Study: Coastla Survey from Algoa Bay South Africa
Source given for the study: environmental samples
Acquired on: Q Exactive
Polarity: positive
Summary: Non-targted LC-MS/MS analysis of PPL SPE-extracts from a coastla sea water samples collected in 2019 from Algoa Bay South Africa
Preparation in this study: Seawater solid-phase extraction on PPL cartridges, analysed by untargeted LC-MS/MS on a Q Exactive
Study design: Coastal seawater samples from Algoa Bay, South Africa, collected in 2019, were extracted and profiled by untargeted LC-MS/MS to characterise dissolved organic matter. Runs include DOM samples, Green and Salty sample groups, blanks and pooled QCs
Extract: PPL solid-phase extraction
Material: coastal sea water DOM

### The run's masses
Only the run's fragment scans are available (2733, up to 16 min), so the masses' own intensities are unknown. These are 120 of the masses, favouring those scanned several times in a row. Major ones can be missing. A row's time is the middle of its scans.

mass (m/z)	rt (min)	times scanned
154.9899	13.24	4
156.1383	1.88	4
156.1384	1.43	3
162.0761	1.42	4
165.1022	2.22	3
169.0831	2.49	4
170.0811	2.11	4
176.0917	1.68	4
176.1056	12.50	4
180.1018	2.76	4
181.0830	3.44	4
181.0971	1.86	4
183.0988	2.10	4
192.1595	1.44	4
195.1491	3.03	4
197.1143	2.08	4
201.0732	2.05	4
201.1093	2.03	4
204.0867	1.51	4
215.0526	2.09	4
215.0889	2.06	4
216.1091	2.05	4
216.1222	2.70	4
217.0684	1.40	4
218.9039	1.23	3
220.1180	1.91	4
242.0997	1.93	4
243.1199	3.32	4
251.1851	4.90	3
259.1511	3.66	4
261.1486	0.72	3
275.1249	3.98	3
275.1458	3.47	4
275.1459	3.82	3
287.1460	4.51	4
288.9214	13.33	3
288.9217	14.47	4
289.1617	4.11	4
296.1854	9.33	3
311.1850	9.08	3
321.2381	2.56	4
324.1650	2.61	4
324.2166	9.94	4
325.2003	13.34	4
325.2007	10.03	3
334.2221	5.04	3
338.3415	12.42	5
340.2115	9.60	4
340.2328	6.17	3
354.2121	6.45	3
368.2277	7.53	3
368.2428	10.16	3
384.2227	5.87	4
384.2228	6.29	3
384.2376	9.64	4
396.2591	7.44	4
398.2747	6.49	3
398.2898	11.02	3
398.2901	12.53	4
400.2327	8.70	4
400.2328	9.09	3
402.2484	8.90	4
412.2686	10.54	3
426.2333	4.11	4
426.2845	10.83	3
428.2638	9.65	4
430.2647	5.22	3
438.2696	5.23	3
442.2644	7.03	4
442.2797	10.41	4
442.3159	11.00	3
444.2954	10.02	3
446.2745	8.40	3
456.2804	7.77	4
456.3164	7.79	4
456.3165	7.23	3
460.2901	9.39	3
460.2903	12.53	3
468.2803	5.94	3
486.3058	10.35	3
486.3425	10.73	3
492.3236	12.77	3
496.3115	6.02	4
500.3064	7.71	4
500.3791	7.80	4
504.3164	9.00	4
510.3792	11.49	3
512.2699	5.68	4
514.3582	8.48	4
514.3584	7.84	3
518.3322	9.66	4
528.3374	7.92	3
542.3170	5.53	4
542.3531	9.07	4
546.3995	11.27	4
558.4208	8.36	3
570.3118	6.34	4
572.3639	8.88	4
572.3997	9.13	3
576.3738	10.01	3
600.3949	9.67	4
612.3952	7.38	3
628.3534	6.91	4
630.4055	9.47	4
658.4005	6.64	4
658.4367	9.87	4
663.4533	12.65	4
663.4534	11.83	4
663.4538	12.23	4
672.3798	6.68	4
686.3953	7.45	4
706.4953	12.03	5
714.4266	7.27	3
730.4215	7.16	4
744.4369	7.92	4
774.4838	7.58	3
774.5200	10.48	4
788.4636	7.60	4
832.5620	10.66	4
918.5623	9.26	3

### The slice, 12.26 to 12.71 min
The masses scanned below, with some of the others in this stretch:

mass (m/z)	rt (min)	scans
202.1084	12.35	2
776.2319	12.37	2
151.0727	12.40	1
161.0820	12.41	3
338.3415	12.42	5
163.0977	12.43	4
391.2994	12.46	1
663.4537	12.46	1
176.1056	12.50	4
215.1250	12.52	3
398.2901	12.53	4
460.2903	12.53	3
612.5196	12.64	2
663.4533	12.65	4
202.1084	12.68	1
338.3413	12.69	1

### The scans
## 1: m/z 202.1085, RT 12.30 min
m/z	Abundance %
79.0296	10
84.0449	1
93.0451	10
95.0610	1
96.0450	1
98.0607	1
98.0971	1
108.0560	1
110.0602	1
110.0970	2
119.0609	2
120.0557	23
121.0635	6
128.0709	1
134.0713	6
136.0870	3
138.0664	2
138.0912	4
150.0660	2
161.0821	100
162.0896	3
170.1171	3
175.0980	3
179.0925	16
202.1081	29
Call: The ion is C10H12N5+. Confidence 1.00.
Annotated peaks:
  202.1081 = C10H12N5+ (precursor)
  161.0821 = C8H9N4+ (C2H3N lost)
  134.0713 = C7H8N3+ (C3H4N2 lost)
  120.0557 = C6H6N3+ (C4H6N2 lost)
  93.0451 = C5H5N2+
  79.0296 = C4H3N2+

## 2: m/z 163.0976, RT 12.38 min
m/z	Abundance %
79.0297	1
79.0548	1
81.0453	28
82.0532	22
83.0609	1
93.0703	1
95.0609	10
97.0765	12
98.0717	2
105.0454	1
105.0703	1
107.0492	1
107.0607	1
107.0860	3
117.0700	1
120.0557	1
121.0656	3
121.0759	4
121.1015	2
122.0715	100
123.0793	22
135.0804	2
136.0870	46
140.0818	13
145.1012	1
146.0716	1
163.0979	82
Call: The ion is C8H11N4+. Confidence 1.00.
Annotated peaks:
  163.0979 = C8H11N4+ (precursor)
  136.0870 = C7H10N3+ (HCN lost)
  123.0793 = C6H9N3+•
  122.0715 = C6H8N3+ (C2H3N lost)
  97.0765 = C5H9N2+ (C3H2N2 lost)
  95.0609 = C5H7N2+ (C3H4N2 lost)
  81.0453 = C4H5N2+ (C4H6N2 lost)

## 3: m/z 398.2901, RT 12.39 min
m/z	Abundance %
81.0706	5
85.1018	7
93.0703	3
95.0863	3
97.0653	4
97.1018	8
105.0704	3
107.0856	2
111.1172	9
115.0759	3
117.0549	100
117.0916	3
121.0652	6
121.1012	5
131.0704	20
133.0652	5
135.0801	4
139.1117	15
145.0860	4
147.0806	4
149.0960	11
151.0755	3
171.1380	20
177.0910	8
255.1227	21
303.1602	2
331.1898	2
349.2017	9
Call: C22H40NO5+; most likely C22H36O5 as [M+NH4]+. No structure assigned. Confidence 0.94.
Annotated peaks:
  255.1227 = C13H19O5+
  177.0910 = C11H13O2+
  171.1380 = C10H19O2+
  149.0960 = C10H13O+
  147.0806 = C10H11O+
  145.0860 = C7H13O3+
  139.1117 = C9H15O+
  135.0801 = C9H11O+
  133.0652 = C9H9O+
  131.0704 = C6H11O3+
  121.1012 = C9H13+
  121.0652 = C8H9O+
  117.0549 = C5H9O3+
  111.1172 = C8H15+
  97.1018 = C7H13+
  85.1018 = C6H13+
  81.0706 = C6H9+

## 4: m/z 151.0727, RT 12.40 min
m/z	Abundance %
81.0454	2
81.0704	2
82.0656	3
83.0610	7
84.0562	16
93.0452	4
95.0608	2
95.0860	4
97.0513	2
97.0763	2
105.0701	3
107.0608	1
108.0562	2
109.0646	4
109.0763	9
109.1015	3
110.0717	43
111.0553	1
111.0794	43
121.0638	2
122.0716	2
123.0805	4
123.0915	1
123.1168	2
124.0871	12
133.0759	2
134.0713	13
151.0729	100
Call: Ion formula probably C5H7N6+. May be an in-source fragment.

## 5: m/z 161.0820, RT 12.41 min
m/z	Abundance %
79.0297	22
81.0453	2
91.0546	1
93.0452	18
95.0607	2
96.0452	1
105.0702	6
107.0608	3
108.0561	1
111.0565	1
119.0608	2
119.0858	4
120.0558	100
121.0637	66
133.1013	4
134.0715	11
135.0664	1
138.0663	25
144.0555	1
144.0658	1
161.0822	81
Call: The ion is C8H9N4+. Confidence 1.00.
Annotated peaks:
  161.0822 = C8H9N4+ (precursor)
  134.0715 = C7H8N3+ (HCN lost)
  121.0637 = C6H7N3+•
  120.0558 = C6H6N3+ (C2H3N lost)
  93.0452 = C5H5N2+ (C3H4N2 lost)
  79.0297 = C4H3N2+ (C4H6N2 lost)

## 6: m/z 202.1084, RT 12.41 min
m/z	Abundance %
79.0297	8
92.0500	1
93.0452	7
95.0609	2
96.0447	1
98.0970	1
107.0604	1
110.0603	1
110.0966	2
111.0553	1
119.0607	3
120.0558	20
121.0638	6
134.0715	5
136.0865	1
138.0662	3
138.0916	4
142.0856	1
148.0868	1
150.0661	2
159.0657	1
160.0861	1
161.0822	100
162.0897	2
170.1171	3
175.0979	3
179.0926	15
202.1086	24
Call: The ion is C10H12N5+. Confidence 1.00.
Annotated peaks:
  202.1086 = C10H12N5+ (precursor)
  161.0822 = C8H9N4+ (C2H3N lost)
  134.0715 = C7H8N3+ (C3H4N2 lost)
  120.0558 = C6H6N3+ (C4H6N2 lost)
  93.0452 = C5H5N2+
  79.0297 = C4H3N2+

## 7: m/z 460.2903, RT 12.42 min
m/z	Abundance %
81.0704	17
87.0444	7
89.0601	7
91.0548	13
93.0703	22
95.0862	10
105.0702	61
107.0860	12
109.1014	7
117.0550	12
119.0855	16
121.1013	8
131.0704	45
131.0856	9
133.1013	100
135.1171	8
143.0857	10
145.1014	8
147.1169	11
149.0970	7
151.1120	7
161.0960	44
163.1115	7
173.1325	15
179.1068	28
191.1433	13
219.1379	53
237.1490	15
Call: C23H42NO8+; most likely C23H38O8 as [M+NH4]+. No structure assigned. Confidence 0.90.
Annotated peaks:
  237.1490 = C14H21O3+
  219.1379 = C14H19O2+
  191.1433 = C13H19O+
  179.1068 = C11H15O2+
  173.1325 = C13H17+
  163.1115 = C11H15O+
  161.0960 = C11H13O+
  151.1120 = C10H15O+
  149.0970 = C10H13O+
  147.1169 = C11H15+
  145.1014 = C11H13+
  143.0857 = C11H11+
  135.1171 = C10H15+
  133.1013 = C10H13+
  131.0856 = C10H11+
  131.0704 = C6H11O3+
  121.1013 = C9H13+
  119.0855 = C9H11+
  117.0550 = C5H9O3+
  109.1014 = C8H13+
  107.0860 = C8H11+
  105.0702 = C8H9+
  95.0862 = C7H11+
  93.0703 = C7H9+
  91.0548 = C7H7+
  89.0601 = C4H9O2+
  87.0444 = C4H7O2+
  81.0704 = C6H9+

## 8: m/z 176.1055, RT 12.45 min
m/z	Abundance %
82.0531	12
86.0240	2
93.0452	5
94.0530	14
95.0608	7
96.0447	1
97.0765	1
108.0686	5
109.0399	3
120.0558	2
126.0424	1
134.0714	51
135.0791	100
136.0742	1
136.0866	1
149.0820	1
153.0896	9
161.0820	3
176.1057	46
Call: By mass alone: 134.0714 C7H8N3+.

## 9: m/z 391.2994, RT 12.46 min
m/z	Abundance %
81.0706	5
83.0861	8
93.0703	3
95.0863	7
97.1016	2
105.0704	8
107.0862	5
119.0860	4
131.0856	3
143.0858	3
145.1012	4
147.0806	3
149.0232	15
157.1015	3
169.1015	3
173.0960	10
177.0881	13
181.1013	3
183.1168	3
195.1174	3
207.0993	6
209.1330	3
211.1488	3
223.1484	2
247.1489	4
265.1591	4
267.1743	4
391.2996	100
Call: By mass alone: 169.1015 C13H13+, 157.1015 C12H13+, 145.1012 C11H13+, 143.0858 C11H11+, 131.0856 C10H11+, 119.0860 C9H11+, 105.0704 C8H9+, 97.1016 C7H13+, 93.0703 C7H9+.

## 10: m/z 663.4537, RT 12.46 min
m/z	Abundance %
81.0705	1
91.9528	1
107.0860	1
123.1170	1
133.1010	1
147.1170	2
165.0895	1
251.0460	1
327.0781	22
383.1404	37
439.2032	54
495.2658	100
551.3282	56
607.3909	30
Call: Level 2: Tris(2,4-di-tert-butylphenyl)phosphate | C42H63O4P | [M+H]+ | CC(C)(C)c1ccc(OP(=O)(Oc2ccc(C(C)(C)C)cc2C(C)(C)C)Oc2ccc(C(C)(C)C)cc2C(C)(C)C)c(C(C)(C)C)c1.
Annotated peaks:
  607.3909 = C38H56O4P+ (C4H8 lost)
  551.3282 = C34H48O4P+
  495.2658 = C30H40O4P+
  439.2032 = C26H32O4P+
  383.1404 = C22H24O4P+

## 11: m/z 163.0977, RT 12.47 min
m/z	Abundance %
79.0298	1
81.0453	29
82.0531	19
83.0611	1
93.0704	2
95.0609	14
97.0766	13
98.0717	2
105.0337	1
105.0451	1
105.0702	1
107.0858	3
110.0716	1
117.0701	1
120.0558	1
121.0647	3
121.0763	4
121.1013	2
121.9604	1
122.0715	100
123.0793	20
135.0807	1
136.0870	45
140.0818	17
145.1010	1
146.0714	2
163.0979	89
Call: The ion is C8H11N4+. Confidence 1.00.
Annotated peaks:
  163.0979 = C8H11N4+ (precursor)
  136.0870 = C7H10N3+ (HCN lost)
  123.0793 = C6H9N3+•
  122.0715 = C6H8N3+ (C2H3N lost)
  97.0766 = C5H9N2+ (C3H2N2 lost)
  95.0609 = C5H7N2+ (C3H4N2 lost)
  81.0453 = C4H5N2+ (C4H6N2 lost)

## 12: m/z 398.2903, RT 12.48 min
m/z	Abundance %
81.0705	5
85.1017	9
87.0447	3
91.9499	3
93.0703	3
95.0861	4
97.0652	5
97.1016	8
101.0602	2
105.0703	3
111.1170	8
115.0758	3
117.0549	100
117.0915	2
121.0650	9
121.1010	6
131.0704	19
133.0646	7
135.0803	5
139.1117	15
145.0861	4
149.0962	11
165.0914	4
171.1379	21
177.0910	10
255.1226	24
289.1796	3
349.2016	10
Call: C22H40NO5+; most likely C22H36O5 as [M+NH4]+. No structure assigned. Confidence 0.95.
Annotated peaks:
  255.1226 = C13H19O5+
  177.0910 = C11H13O2+
  171.1379 = C10H19O2+
  149.0962 = C10H13O+
  145.0861 = C7H13O3+
  139.1117 = C9H15O+
  135.0803 = C9H11O+
  133.0646 = C9H9O+
  131.0704 = C6H11O3+
  121.1010 = C9H13+
  121.0650 = C8H9O+
  117.0549 = C5H9O3+
  111.1170 = C8H15+
  97.1016 = C7H13+
  97.0652 = C6H9O+
  85.1017 = C6H13+
  81.0705 = C6H9+

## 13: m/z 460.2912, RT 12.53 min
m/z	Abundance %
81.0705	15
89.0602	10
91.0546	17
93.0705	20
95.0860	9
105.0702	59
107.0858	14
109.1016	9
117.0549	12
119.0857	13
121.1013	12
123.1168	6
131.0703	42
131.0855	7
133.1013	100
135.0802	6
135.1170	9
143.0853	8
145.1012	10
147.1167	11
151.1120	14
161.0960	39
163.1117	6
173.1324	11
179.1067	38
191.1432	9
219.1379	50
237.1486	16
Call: C23H42NO8+; most likely C23H38O8 as [M+NH4]+. No structure assigned. Confidence 0.90.
Annotated peaks:
  237.1486 = C14H21O3+
  219.1379 = C14H19O2+
  191.1432 = C13H19O+
  179.1067 = C11H15O2+
  173.1324 = C13H17+
  163.1117 = C11H15O+
  161.0960 = C11H13O+
  151.1120 = C10H15O+
  147.1167 = C11H15+
  145.1012 = C11H13+
  143.0853 = C11H11+
  135.1170 = C10H15+
  135.0802 = C9H11O+
  133.1013 = C10H13+
  131.0855 = C10H11+
  131.0703 = C6H11O3+
  123.1168 = C9H15+
  121.1013 = C9H13+
  119.0857 = C9H11+
  117.0549 = C5H9O3+
  109.1016 = C8H13+
  107.0858 = C8H11+
  105.0702 = C8H9+
  95.0860 = C7H11+
  93.0705 = C7H9+
  91.0546 = C7H7+
  89.0602 = C4H9O2+
  81.0705 = C6H9+

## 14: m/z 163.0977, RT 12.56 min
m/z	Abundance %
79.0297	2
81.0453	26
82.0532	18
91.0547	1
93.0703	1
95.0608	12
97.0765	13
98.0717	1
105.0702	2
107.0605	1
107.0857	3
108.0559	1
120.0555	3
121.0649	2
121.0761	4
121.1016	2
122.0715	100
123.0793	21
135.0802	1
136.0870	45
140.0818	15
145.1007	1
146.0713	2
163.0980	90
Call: The ion is C8H11N4+. Confidence 1.00.
Annotated peaks:
  163.0980 = C8H11N4+ (precursor)
  136.0870 = C7H10N3+ (HCN lost)
  123.0793 = C6H9N3+•
  122.0715 = C6H8N3+ (C2H3N lost)
  121.0761 = C7H9N2+ (CH2N2 lost)
  97.0765 = C5H9N2+ (C3H2N2 lost)
  95.0608 = C5H7N2+ (C3H4N2 lost)
  81.0453 = C4H5N2+ (C4H6N2 lost)

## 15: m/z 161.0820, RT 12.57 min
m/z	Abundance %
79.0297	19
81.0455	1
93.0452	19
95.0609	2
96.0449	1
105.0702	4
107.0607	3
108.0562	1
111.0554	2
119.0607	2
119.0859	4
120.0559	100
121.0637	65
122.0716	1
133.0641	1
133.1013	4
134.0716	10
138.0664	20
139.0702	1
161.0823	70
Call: The ion is C8H9N4+. Confidence 1.00.
Annotated peaks:
  161.0823 = C8H9N4+ (precursor)
  134.0716 = C7H8N3+ (HCN lost)
  121.0637 = C6H7N3+•
  120.0559 = C6H6N3+ (C2H3N lost)
  93.0452 = C5H5N2+ (C3H4N2 lost)
  79.0297 = C4H3N2+ (C4H6N2 lost)

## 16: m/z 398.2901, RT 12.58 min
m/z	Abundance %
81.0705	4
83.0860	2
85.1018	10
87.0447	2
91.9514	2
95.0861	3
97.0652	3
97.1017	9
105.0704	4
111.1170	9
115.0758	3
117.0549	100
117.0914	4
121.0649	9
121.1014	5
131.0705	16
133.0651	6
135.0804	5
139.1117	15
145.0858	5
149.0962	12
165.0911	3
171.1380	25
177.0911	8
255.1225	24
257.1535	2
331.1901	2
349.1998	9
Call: C22H40NO5+; most likely C22H36O5 as [M+NH4]+. No structure assigned. Confidence 0.95.
Annotated peaks:
  255.1225 = C13H19O5+
  177.0911 = C11H13O2+
  171.1380 = C10H19O2+
  149.0962 = C10H13O+
  145.0858 = C7H13O3+
  139.1117 = C9H15O+
  135.0804 = C9H11O+
  133.0651 = C9H9O+
  131.0705 = C6H11O3+
  121.1014 = C9H13+
  121.0649 = C8H9O+
  117.0549 = C5H9O3+
  111.1170 = C8H15+
  97.1017 = C7H13+
  85.1018 = C6H13+
  81.0705 = C6H9+

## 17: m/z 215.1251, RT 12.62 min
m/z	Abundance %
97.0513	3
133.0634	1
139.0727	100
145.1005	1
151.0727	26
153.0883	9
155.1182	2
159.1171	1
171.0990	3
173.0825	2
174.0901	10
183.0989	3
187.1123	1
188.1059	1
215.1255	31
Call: [M+H]+ of C7H14N6O2; a weak lead is 2-N,4-N-bis(methoxymethyl)-1,3,5-triazine-2,4,6-triamine, COCNc1nc(N)nc(NCOC)n1 or something close to it. Confidence 0.51.

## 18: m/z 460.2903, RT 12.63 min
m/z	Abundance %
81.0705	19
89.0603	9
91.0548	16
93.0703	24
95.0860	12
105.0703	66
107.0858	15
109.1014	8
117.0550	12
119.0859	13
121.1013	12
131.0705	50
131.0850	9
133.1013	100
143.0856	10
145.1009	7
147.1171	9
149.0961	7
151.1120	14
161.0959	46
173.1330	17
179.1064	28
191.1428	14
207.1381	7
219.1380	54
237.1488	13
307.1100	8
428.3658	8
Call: C23H42NO8+; most likely C23H38O8 as [M+NH4]+. No structure assigned. Confidence 0.89.
Annotated peaks:
  237.1488 = C14H21O3+
  219.1380 = C14H19O2+
  207.1381 = C13H19O2+
  191.1428 = C13H19O+
  179.1064 = C11H15O2+
  173.1330 = C13H17+
  161.0959 = C11H13O+
  151.1120 = C10H15O+
  149.0961 = C10H13O+
  147.1171 = C11H15+
  145.1009 = C11H13+
  143.0856 = C11H11+
  133.1013 = C10H13+
  131.0850 = C10H11+
  131.0705 = C6H11O3+
  121.1013 = C9H13+
  119.0859 = C9H11+
  117.0550 = C5H9O3+
  109.1014 = C8H13+
  107.0858 = C8H11+
  105.0703 = C8H9+
  95.0860 = C7H11+
  93.0703 = C7H9+
  91.0548 = C7H7+
  89.0603 = C4H9O2+
  81.0705 = C6H9+

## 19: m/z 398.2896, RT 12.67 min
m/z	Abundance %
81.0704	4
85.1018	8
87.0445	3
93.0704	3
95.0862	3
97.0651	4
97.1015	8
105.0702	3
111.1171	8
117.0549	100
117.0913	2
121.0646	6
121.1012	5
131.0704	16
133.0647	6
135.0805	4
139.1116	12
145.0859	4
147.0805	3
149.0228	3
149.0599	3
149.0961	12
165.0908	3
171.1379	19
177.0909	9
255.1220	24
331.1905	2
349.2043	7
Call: C22H40NO5+; most likely C22H36O5 as [M+NH4]+. No structure assigned. Confidence 0.95.
Annotated peaks:
  255.1220 = C13H19O5+
  177.0909 = C11H13O2+
  171.1379 = C10H19O2+
  149.0961 = C10H13O+
  139.1116 = C9H15O+
  133.0647 = C9H9O+
  131.0704 = C6H11O3+
  121.1012 = C9H13+
  121.0646 = C8H9O+
  117.0549 = C5H9O3+
  111.1171 = C8H15+
  97.1015 = C7H13+
  97.0651 = C6H9O+
  85.1018 = C6H13+

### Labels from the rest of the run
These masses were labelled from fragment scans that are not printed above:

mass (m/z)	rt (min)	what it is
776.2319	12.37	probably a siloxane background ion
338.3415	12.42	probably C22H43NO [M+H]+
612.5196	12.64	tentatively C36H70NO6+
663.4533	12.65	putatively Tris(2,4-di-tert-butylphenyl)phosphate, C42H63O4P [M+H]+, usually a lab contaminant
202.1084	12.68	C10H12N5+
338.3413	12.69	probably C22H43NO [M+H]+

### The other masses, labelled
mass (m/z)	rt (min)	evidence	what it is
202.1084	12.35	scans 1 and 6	C10H12N5+
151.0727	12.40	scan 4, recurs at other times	tentatively C5H7N6+ (perhaps background, or a peak's tail)
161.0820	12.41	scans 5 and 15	C8H9N4+
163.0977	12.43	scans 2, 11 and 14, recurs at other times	C8H11N4+ (perhaps background, or a peak's tail)
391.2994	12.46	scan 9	unlabelled
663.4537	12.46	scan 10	putatively Tris(2,4-di-tert-butylphenyl)phosphate, C42H63O4P [M+H]+, usually a lab contaminant
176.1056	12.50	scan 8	unlabelled
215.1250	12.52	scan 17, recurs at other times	tentatively 2-N,4-N-bis(methoxymethyl)-1,3,5-triazine-2,4,6-triamine or an isomer, C7H14N6O2 [M+H]+, usually a lab contaminant (perhaps background, or a peak's tail)
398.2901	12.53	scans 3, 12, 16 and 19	probably C22H36O5 [M+NH4]+
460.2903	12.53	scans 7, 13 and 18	probably C23H38O8 [M+NH4]+